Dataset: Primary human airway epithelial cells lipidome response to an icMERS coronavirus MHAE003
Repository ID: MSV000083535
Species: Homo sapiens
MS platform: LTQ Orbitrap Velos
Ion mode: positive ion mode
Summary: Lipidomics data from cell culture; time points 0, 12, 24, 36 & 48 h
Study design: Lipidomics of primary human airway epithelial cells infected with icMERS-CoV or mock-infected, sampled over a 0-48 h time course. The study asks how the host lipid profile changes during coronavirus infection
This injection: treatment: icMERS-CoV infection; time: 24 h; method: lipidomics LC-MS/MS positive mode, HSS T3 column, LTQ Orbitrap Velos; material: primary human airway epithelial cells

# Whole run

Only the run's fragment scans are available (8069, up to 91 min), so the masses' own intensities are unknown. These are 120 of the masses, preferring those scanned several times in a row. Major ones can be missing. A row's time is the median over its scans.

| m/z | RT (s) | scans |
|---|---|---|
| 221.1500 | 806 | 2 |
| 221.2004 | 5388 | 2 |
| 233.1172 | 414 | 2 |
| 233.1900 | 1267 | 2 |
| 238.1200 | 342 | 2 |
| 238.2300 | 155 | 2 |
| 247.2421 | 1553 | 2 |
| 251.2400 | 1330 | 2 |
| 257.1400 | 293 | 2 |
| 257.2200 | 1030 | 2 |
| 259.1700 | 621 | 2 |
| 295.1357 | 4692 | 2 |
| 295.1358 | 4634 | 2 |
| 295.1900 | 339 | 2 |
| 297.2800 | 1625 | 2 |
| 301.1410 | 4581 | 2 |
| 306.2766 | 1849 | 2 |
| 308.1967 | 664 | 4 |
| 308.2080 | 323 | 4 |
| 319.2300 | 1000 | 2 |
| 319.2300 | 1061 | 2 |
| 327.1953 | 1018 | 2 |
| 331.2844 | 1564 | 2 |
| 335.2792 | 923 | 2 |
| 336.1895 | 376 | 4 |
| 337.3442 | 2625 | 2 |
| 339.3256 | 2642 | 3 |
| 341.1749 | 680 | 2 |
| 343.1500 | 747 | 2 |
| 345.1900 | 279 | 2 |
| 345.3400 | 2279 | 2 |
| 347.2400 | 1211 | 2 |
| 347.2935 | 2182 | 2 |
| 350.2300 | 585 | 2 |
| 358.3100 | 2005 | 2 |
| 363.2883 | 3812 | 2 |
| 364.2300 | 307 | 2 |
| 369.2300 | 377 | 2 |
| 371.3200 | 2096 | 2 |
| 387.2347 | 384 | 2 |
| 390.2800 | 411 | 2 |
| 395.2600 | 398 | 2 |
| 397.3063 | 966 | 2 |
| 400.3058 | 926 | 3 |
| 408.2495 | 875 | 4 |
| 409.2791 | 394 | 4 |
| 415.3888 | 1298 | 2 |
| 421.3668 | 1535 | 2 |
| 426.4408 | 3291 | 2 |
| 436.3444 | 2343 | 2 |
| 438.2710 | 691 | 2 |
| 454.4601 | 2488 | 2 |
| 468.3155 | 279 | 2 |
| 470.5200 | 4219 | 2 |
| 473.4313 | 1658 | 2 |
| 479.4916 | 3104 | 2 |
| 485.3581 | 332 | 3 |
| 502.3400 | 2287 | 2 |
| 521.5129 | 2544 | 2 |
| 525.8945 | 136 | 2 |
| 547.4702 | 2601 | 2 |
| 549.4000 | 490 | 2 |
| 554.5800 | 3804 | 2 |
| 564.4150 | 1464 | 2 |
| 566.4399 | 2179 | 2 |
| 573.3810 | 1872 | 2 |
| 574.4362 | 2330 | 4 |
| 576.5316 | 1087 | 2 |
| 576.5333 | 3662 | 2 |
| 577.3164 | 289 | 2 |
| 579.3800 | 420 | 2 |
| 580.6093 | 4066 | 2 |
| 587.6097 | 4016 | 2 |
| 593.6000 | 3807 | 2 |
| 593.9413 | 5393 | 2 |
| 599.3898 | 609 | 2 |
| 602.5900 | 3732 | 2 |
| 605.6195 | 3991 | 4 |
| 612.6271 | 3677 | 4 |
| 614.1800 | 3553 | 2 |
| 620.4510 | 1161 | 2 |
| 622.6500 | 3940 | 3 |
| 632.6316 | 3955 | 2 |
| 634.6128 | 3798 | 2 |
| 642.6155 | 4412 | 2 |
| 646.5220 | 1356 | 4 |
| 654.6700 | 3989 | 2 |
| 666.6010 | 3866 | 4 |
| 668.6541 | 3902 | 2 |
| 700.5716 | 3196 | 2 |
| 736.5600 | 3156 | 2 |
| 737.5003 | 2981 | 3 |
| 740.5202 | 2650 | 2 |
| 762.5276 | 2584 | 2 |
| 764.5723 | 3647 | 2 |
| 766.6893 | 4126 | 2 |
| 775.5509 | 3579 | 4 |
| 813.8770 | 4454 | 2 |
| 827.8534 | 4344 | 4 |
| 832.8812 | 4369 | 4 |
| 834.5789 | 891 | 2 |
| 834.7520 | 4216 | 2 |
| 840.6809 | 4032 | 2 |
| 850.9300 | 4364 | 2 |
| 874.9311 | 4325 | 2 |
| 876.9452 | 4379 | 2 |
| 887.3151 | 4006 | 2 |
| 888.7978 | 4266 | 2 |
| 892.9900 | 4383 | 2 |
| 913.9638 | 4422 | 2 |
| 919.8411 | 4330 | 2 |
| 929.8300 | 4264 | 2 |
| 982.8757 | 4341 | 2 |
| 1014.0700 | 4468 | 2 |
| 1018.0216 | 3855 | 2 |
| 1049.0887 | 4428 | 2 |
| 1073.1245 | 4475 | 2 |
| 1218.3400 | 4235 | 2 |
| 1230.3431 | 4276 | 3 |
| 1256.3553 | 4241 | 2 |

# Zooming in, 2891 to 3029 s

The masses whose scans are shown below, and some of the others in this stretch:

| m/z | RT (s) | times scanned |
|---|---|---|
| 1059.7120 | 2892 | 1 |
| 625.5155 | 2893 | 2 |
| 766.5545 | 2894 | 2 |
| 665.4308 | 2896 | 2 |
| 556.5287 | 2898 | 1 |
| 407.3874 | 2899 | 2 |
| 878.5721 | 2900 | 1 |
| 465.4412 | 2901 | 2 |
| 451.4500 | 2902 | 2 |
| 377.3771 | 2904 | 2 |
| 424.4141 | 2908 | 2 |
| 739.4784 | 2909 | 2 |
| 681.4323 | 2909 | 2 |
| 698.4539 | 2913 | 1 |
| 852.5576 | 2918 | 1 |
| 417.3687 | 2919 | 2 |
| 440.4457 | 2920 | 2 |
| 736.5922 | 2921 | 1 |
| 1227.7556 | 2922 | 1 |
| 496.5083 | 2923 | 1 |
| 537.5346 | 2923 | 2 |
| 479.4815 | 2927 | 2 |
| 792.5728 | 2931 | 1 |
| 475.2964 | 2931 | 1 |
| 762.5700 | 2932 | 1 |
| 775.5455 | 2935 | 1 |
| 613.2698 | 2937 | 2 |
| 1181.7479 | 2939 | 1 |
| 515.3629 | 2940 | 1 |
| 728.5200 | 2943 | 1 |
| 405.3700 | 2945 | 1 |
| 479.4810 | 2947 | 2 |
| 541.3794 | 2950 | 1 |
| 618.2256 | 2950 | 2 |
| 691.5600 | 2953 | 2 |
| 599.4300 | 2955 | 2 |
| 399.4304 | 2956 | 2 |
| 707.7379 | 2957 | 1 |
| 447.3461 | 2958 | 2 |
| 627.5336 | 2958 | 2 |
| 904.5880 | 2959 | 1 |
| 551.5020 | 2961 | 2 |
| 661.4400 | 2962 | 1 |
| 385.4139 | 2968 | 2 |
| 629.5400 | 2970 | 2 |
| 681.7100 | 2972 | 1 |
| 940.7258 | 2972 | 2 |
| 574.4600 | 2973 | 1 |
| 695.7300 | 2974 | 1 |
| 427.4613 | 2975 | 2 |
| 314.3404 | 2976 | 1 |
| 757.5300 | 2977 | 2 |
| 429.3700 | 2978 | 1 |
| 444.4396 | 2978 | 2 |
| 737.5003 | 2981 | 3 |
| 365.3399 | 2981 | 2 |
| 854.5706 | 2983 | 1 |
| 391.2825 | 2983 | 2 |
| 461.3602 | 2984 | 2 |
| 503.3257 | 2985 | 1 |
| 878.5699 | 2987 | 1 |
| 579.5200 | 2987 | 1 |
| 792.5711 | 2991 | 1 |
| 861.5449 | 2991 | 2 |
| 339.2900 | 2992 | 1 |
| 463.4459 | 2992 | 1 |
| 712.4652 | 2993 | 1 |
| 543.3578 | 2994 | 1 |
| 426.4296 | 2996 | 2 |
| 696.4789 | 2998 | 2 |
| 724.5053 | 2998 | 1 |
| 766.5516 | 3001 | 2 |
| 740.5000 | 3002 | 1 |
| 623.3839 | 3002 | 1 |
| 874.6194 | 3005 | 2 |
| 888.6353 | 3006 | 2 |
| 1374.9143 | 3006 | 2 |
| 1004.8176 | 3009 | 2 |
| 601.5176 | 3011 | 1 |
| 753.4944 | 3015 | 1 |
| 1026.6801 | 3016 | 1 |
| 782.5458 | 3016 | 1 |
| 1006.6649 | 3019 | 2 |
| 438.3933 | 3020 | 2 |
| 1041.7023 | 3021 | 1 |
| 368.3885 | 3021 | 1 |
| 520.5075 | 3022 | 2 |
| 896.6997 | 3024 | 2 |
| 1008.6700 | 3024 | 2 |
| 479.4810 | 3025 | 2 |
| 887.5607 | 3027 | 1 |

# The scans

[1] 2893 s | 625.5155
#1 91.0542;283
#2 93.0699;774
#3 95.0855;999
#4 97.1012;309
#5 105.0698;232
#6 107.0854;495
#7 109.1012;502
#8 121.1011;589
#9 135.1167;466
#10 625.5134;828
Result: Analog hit: DG 36:6 | [M+H-H2O]+ | delta +30.0470 | +C2H6. Ion formula C41H69O4+. Treat the relationship as a lead only.
Peak formulas, by exact mass: 91.0542 C7H7+; 93.0699 C7H9+; 95.0855 C7H11+; 97.1012 C7H13+; 105.0698 C8H9+; 107.0854 C8H11+; 109.1012 C8H13+; 121.1011 C9H13+; 135.1167 C10H15+; 625.5134 C41H69O4+ precursor

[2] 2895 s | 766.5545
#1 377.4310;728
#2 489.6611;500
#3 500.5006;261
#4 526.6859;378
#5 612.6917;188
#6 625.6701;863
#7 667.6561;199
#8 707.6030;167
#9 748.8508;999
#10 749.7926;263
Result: Best ion formula, uncertain: C40H81NO10P+. A better scan would help confirm this. Much of the strong signal is not assigned to this ion.

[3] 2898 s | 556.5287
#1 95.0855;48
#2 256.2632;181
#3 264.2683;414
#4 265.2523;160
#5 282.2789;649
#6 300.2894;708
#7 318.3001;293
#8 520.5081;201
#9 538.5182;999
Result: C34H70NO4+; most likely C34H69NO4 as [M+H]+. No structure assigned.
Peak formulas, by exact mass: 95.0855 C7H11+; 256.2632 C16H34NO+; 264.2683 C18H34N+; 265.2523 C18H33O+; 282.2789 C18H36NO+; 300.2894 C18H38NO2+; 318.3001 C18H40NO3+; 520.5081 C34H66NO2+ (loss of 2 H2O); 538.5182 C34H68NO3+ (loss of H2O)

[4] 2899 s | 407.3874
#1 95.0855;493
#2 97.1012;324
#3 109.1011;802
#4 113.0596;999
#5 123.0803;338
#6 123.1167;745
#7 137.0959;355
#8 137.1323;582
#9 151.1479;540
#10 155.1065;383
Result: Ion formula C27H51O2+; adduct and structure open.
Peak formulas, by exact mass: 95.0855 C7H11+; 97.1012 C7H13+; 109.1011 C8H13+; 113.0596 C6H9O2+; 123.0803 C8H11O+; 123.1167 C9H15+; 137.0959 C9H13O+; 137.1323 C10H17+; 151.1479 C11H19+; 155.1065 C9H15O2+

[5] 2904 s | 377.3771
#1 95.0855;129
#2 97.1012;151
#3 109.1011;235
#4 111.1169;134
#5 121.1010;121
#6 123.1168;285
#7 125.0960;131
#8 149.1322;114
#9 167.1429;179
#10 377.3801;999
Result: Best ion formula, uncertain: C26H49O+.
Peak formulas, by exact mass: 95.0855 C7H11+; 97.1012 C7H13+; 109.1011 C8H13+; 111.1169 C8H15+; 121.1010 C9H13+; 123.1168 C9H15+; 125.0960 C8H13O+; 149.1322 C11H17+; 167.1429 C11H19O+; 377.3801 C26H49O+ precursor

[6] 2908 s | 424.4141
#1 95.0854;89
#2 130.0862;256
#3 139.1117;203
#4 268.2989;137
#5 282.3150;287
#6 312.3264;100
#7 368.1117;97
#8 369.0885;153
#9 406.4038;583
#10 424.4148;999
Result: C27H54NO2+; most likely C27H53NO2 as [M+H]+. No structure assigned.
Peak formulas, by exact mass: 95.0854 C7H11+; 130.0862 C6H12NO2+; 139.1117 C9H15O+; 268.2989 C18H38N+ (loss of C9H16O2); 282.3150 C19H40N+ (loss of C8H14O2); 312.3264 C20H42NO+ (loss of C7H12O); 406.4038 C27H52NO+ (loss of H2O); 424.4148 C27H54NO2+ precursor

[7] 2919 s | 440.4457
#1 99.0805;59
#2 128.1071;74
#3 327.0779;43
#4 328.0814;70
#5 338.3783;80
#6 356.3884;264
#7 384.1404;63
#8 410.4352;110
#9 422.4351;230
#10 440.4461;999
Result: Best ion formula, uncertain: C28H58NO2+.
Peak formulas, by exact mass: 99.0805 C6H11O+; 128.1071 C7H14NO+; 338.3783 C23H48N+ (loss of C5H10O2); 356.3884 C23H50NO+ (loss of C5H8O); 410.4352 C27H56NO+ (loss of CH2O); 422.4351 C28H56NO+ (loss of H2O); 440.4461 C28H58NO2+ precursor

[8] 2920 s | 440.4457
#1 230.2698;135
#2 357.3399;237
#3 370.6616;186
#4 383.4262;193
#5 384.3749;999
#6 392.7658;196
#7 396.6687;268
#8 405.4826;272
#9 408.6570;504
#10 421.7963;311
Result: Best ion formula, uncertain: C28H58NO2+. A better scan would help confirm this. Much of the strong signal is not assigned to this ion.

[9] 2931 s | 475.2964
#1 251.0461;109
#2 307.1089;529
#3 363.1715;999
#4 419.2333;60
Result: C28H44O4P+; most likely C28H43O4P as [M+H]+. No structure assigned. Likely class: Organic phosphoric acids and derivatives.
Chance of each structure for C28H43O4P [M+H]+: bis(2,4-ditert-butylphenyl) hydrogen phosphate, CC(C)(C)c1ccc(OP(=O)(O)Oc2ccc(C(C)(C)C)cc2C(C)(C)C)c(C(C)(C)C)c1 0.35; not listed 0.65
Peak formulas, by exact mass: 251.0461 C12H12O4P+; 307.1089 C16H20O4P+ (loss of C12H24); 363.1715 C20H28O4P+ (loss of C8H16); 419.2333 C24H36O4P+ (loss of C4H8)

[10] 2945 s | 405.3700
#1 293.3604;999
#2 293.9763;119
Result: Best ion formula, uncertain: C25H50NaO2+. Much of the strong signal is not assigned to this ion.

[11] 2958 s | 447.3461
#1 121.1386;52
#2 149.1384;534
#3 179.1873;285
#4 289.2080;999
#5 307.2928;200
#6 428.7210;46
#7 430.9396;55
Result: Ion formula C28H47O4+; adduct and structure open. A better scan would help confirm this. Much of the strong signal is not assigned to this ion.

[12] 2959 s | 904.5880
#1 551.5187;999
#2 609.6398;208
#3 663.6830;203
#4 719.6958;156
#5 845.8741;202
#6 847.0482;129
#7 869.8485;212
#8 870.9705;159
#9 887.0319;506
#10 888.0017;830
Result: Best ion formula, uncertain: C47H87NO13P+. Much of the strong signal is not assigned to this ion.

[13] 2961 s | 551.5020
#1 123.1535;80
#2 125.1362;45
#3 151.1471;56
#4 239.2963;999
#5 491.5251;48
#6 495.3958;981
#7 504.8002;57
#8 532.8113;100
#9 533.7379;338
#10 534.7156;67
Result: Ion formula C35H67O4+; adduct and structure open. A better scan would help confirm this.

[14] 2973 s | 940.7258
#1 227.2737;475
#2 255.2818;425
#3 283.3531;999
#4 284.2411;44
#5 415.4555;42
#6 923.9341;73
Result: Ion formula C50H102NO14+; adduct and structure open. A better scan would help confirm this. Much of the strong signal is not assigned to this ion.

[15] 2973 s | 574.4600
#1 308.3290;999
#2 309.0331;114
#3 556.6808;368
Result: Best ion formula, uncertain: C32H65NO5P+.
Peak formulas, by exact mass: 308.3290 C21H42N+

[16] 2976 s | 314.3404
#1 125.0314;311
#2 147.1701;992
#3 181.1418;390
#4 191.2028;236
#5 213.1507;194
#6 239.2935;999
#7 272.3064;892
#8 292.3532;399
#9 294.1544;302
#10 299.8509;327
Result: Best ion formula, uncertain: C20H44NO+. A better scan would help confirm this. Much of the strong signal is not assigned to this ion.

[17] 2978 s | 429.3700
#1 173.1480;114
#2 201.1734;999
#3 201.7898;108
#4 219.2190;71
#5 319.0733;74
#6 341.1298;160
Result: Best ion formula, uncertain: C27H50NaO2+. Another ion of the same compound would help confirm this.

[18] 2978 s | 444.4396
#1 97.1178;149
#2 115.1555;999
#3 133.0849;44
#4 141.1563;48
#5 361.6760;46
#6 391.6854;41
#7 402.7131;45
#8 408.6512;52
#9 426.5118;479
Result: Best ion formula, uncertain: C27H58NO3+. A better scan would help confirm this. Much of the strong signal is not assigned to this ion.

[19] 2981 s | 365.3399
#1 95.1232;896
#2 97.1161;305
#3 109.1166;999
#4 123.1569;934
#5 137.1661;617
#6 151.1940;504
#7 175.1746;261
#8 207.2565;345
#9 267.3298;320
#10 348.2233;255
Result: Ion formula C24H45O2+; adduct and structure open. A better scan would help confirm this. Much of the strong signal is not assigned to this ion.

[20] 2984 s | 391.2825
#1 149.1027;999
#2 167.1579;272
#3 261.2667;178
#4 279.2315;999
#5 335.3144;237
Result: Best ion formula, uncertain: C24H39O4+. A better scan would help confirm this. Much of the strong signal is not assigned to this ion.

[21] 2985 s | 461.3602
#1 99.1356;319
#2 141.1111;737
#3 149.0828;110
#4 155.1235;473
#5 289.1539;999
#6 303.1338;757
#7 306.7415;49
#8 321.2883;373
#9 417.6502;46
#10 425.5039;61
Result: Best ion formula, uncertain: C29H49O4+. A better scan would help confirm this. Much of the strong signal is not assigned to this ion.

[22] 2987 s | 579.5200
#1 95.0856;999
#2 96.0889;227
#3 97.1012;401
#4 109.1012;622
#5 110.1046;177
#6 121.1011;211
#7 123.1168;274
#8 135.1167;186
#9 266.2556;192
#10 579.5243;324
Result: By mass alone: 135.1167 C10H15+, 123.1168 C9H15+, 121.1011 C9H13+, 109.1012 C8H13+, 97.1012 C7H13+, 95.0856 C7H11+.

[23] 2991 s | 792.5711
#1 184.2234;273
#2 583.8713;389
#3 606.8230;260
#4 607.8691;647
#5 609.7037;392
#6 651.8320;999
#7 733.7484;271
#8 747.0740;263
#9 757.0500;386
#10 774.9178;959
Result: Best ion formula, uncertain: C42H83NO10P+. Much of the strong signal is not assigned to this ion.

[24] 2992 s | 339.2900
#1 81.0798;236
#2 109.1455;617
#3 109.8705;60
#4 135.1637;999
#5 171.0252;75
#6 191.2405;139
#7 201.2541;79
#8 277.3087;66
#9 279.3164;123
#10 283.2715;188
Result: Best ion formula, uncertain: C21H39O3+. A better scan would help confirm this. Much of the strong signal is not assigned to this ion.

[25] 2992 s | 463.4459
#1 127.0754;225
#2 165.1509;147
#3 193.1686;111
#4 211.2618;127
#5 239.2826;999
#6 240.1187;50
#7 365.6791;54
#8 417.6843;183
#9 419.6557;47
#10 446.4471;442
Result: Best ion formula, uncertain: C27H55N6+. A better scan would help confirm this. Much of the strong signal is not assigned to this ion.

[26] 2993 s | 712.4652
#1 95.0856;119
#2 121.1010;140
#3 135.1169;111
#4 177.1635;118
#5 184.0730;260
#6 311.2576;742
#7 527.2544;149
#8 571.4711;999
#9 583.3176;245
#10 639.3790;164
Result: By mass alone: 135.1169 C10H15+, 121.1010 C9H13+, 95.0856 C7H11+.

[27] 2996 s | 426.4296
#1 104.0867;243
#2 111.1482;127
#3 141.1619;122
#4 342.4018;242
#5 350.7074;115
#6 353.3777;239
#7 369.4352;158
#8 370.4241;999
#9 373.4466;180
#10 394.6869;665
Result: Ion formula C27H56NO2+; adduct and structure open. A better scan would help confirm this. Much of the strong signal is not assigned to this ion.

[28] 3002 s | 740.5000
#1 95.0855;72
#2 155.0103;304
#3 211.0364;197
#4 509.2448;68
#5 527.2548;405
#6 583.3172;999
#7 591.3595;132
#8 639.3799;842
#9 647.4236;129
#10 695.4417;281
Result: Losses from the precursor: C2H7N to 695.4417. By mass alone: 95.0855 C7H11+.

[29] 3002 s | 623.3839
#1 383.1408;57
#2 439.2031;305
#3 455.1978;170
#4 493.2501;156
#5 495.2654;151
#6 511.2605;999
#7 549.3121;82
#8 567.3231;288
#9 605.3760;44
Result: Losses from the precursor: C4H8 to 567.3231. Tentative formulas, best first: C45H51O2+, score 0.40; C40H51N2O4+, score 0.21.

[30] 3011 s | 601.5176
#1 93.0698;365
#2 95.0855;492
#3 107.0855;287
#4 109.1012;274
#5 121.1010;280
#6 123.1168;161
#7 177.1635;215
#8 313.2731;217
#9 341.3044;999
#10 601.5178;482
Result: Best ion formula, uncertain: C39H69O4+.
Peak formulas, by exact mass: 93.0698 C7H9+; 95.0855 C7H11+; 107.0855 C8H11+; 109.1012 C8H13+; 121.1010 C9H13+; 123.1168 C9H15+; 177.1635 C13H21+; 313.2731 C19H37O3+; 341.3044 C21H41O3+; 601.5178 C39H69O4+ precursor

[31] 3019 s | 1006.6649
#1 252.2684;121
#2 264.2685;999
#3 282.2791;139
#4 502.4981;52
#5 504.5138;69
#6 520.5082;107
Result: C52H96NO17+; most likely C52H97NO18 as [M+H-H2O]+. No structure assigned. Likely class: Sphingolipids.
Chance of each structure for C52H97NO18 [M+H-H2O]+: CCCCCCCCCCCCCC=CC(O)C(COC1OC(CO)C(OC2OC(CO)C(OC3OC(CO)C(O)C(O)C3O)C(O)C2O)C(O)C1O)NC(=O)CCCCCCCCCCCCCCC 0.24; iGb3Cer d18:1/16:0, CCCCCCCCCCCCCC=CC(O)C(COC1OC(CO)C(OC2OC(CO)C(O)C(OC3OC(CO)C(O)C(O)C3O)C2O)C(O)C1O)NC(=O)CCCCCCCCCCCCCCC 0.06; CCCCCCCCCCCCCC=CC(O)C(COC1OC(COC2OC(COC3OC(CO)C(O)C(O)C3O)C(O)C(O)C2O)C(O)C(O)C1O)NC(=O)CCCCCCCCCCCCCCC 0.04; not listed 0.66
Peak formulas, by exact mass: 252.2684 C17H34N+; 264.2685 C18H34N+; 282.2791 C18H36NO+; 502.4981 C34H64NO+; 504.5138 C34H66NO+

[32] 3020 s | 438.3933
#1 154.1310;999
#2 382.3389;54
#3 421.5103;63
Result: Ion formula C27H52NO3+; adduct and structure open. A better scan would help confirm this. Much of the strong signal is not assigned to this ion.

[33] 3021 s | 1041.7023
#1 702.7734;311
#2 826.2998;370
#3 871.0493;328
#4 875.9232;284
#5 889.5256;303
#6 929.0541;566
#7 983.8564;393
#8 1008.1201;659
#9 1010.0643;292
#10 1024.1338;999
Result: Best ion formula, uncertain: C52H101N2O18+. Another ion of the same compound would help confirm this. Much of the strong signal is not assigned to this ion.

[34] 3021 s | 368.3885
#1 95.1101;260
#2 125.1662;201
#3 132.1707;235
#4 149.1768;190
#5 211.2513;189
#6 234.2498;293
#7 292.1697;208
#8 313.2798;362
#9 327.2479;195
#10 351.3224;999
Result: Best ion formula, uncertain: C24H50NO+. A better scan would help confirm this. Much of the strong signal is not assigned to this ion.

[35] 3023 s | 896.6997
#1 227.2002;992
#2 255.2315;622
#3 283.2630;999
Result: Tentatively CCCCCCCCCCCCCCCC(=O)OCCOCCOCCOCCOCCOCCOCCOCCOCCOCCOC(=O)CCCCCCCCCCC or a related isomer (C48H94O13, [M+NH4]+).
Peak formulas, by exact mass: 227.2002 C14H27O2+; 255.2315 C16H31O2+; 283.2630 C18H35O2+

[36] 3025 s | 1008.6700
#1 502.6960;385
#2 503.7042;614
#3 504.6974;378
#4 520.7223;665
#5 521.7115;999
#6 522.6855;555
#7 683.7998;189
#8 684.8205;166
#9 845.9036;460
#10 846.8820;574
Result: Best ion formula, uncertain: C52H96NO17+. What was isolated is the M+2 isotope of that ion.

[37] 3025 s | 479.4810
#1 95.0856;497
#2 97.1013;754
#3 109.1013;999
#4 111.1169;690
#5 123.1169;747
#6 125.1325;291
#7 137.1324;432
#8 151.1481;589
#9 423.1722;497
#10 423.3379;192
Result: By mass alone: 151.1481 C11H19+, 137.1324 C10H17+, 125.1325 C9H17+, 123.1169 C9H15+, 111.1169 C8H15+, 109.1013 C8H13+, 97.1013 C7H13+, 95.0856 C7H11+.

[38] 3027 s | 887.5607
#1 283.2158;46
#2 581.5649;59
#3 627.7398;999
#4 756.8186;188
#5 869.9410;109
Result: Best ion formula, uncertain: C47H84O13P+. A better scan would help confirm this. Much of the strong signal is not assigned to this ion.

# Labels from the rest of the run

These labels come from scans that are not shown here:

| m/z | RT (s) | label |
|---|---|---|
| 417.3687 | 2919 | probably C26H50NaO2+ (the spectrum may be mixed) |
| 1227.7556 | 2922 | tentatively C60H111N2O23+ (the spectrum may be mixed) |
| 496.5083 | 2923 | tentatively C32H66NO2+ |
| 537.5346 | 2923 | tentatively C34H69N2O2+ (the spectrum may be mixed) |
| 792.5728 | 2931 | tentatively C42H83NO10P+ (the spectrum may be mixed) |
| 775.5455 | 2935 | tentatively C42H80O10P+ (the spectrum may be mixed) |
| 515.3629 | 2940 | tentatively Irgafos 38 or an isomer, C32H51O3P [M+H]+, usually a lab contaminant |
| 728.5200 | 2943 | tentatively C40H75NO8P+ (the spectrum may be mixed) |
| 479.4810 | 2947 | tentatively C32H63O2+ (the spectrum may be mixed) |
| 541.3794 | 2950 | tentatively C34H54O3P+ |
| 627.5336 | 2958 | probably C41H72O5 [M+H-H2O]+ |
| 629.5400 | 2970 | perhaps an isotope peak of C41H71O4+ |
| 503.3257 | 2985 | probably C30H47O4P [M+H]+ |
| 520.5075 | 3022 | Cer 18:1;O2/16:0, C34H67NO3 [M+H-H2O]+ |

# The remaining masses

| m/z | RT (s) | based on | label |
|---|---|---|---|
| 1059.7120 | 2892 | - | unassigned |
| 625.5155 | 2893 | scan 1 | C41H69O4+ |
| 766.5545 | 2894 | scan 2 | tentatively C40H81NO10P+ (the spectrum may be mixed) |
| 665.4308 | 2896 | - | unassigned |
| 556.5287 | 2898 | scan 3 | probably C34H69NO4 [M+H]+ |
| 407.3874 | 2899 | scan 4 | C27H51O2+ |
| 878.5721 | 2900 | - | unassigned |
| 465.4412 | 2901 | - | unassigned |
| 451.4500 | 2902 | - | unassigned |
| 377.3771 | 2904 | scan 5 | tentatively C26H49O+ |
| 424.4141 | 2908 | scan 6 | probably C27H53NO2 [M+H]+ |
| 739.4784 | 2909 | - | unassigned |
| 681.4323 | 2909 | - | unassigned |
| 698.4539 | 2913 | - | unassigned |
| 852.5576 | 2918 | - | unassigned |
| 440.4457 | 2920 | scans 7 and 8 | tentatively C28H58NO2+ |
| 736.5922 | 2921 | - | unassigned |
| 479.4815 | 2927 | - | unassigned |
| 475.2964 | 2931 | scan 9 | probably C28H43O4P [M+H]+ |
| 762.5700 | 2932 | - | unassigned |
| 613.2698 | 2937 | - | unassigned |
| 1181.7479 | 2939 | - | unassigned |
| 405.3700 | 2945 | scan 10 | tentatively C25H50NaO2+ (the spectrum may be mixed) |
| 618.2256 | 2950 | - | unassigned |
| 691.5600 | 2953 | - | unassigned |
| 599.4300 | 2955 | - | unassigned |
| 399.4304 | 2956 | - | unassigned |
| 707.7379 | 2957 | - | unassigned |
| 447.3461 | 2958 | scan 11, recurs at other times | probably C28H47O4+ (the spectrum may be mixed) (perhaps background, or a peak's tail) |
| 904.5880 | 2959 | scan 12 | tentatively C47H87NO13P+ (the spectrum may be mixed) |
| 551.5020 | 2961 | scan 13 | probably C35H67O4+ |
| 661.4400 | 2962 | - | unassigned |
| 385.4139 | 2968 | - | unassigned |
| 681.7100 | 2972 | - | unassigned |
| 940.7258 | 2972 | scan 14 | probably C50H102NO14+ (the spectrum may be mixed) |
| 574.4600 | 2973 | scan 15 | tentatively C32H65NO5P+ |
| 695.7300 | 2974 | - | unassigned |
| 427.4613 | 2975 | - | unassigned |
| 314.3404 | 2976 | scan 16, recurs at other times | tentatively C20H44NO+ (the spectrum may be mixed) (perhaps background, or a peak's tail) |
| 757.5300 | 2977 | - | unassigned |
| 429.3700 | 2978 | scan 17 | tentatively C27H50NaO2+ |
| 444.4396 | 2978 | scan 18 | tentatively C27H58NO3+ (the spectrum may be mixed) |
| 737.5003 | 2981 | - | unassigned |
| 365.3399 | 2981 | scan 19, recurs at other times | probably C24H45O2+ (the spectrum may be mixed) (perhaps background, or a peak's tail) |
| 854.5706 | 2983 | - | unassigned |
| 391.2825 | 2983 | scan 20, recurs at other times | tentatively C24H39O4+ (the spectrum may be mixed) (perhaps background, or a peak's tail) |
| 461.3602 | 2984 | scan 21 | tentatively C29H49O4+ (the spectrum may be mixed) |
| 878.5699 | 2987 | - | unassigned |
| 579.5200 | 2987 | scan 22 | unassigned |
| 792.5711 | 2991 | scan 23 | tentatively C42H83NO10P+ (the spectrum may be mixed) |
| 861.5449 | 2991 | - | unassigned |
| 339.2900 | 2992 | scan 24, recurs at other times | tentatively C21H39O3+ (the spectrum may be mixed) (perhaps background, or a peak's tail) |
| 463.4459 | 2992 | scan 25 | tentatively C27H55N6+ (the spectrum may be mixed) |
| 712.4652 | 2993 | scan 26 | unassigned |
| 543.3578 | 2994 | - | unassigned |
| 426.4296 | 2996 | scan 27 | probably C27H56NO2+ (the spectrum may be mixed) |
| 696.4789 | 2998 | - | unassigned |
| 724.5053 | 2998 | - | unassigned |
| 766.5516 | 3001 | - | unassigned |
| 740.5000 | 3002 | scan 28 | unassigned |
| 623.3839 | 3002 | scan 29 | unassigned |
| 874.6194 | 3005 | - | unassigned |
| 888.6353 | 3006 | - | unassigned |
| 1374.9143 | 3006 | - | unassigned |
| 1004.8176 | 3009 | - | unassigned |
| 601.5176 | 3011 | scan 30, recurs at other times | tentatively C39H69O4+ (perhaps background, or a peak's tail) |
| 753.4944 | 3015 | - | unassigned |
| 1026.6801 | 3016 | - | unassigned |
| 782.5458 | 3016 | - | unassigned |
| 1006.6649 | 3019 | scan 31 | probably C52H97NO18 [M+H-H2O]+ |
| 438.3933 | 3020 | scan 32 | probably C27H52NO3+ (the spectrum may be mixed) |
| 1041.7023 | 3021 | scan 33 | tentatively C52H101N2O18+ (the spectrum may be mixed) |
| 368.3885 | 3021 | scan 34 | tentatively C24H50NO+ (the spectrum may be mixed) |
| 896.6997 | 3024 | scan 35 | tentatively CCCCCCCCCCCCCCCC(=O)OCCOCCOCCOCCOCCOCCOCCOCCOCCOCCOC(=O)CCCCCCCCCCC or an isomer, C48H94O13 [M+NH4]+, usually a lab contaminant |
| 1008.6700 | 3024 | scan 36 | perhaps an isotope peak of C52H96NO17+ |
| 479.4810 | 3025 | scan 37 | unassigned |
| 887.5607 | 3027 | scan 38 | tentatively C47H84O13P+ (the spectrum may be mixed) |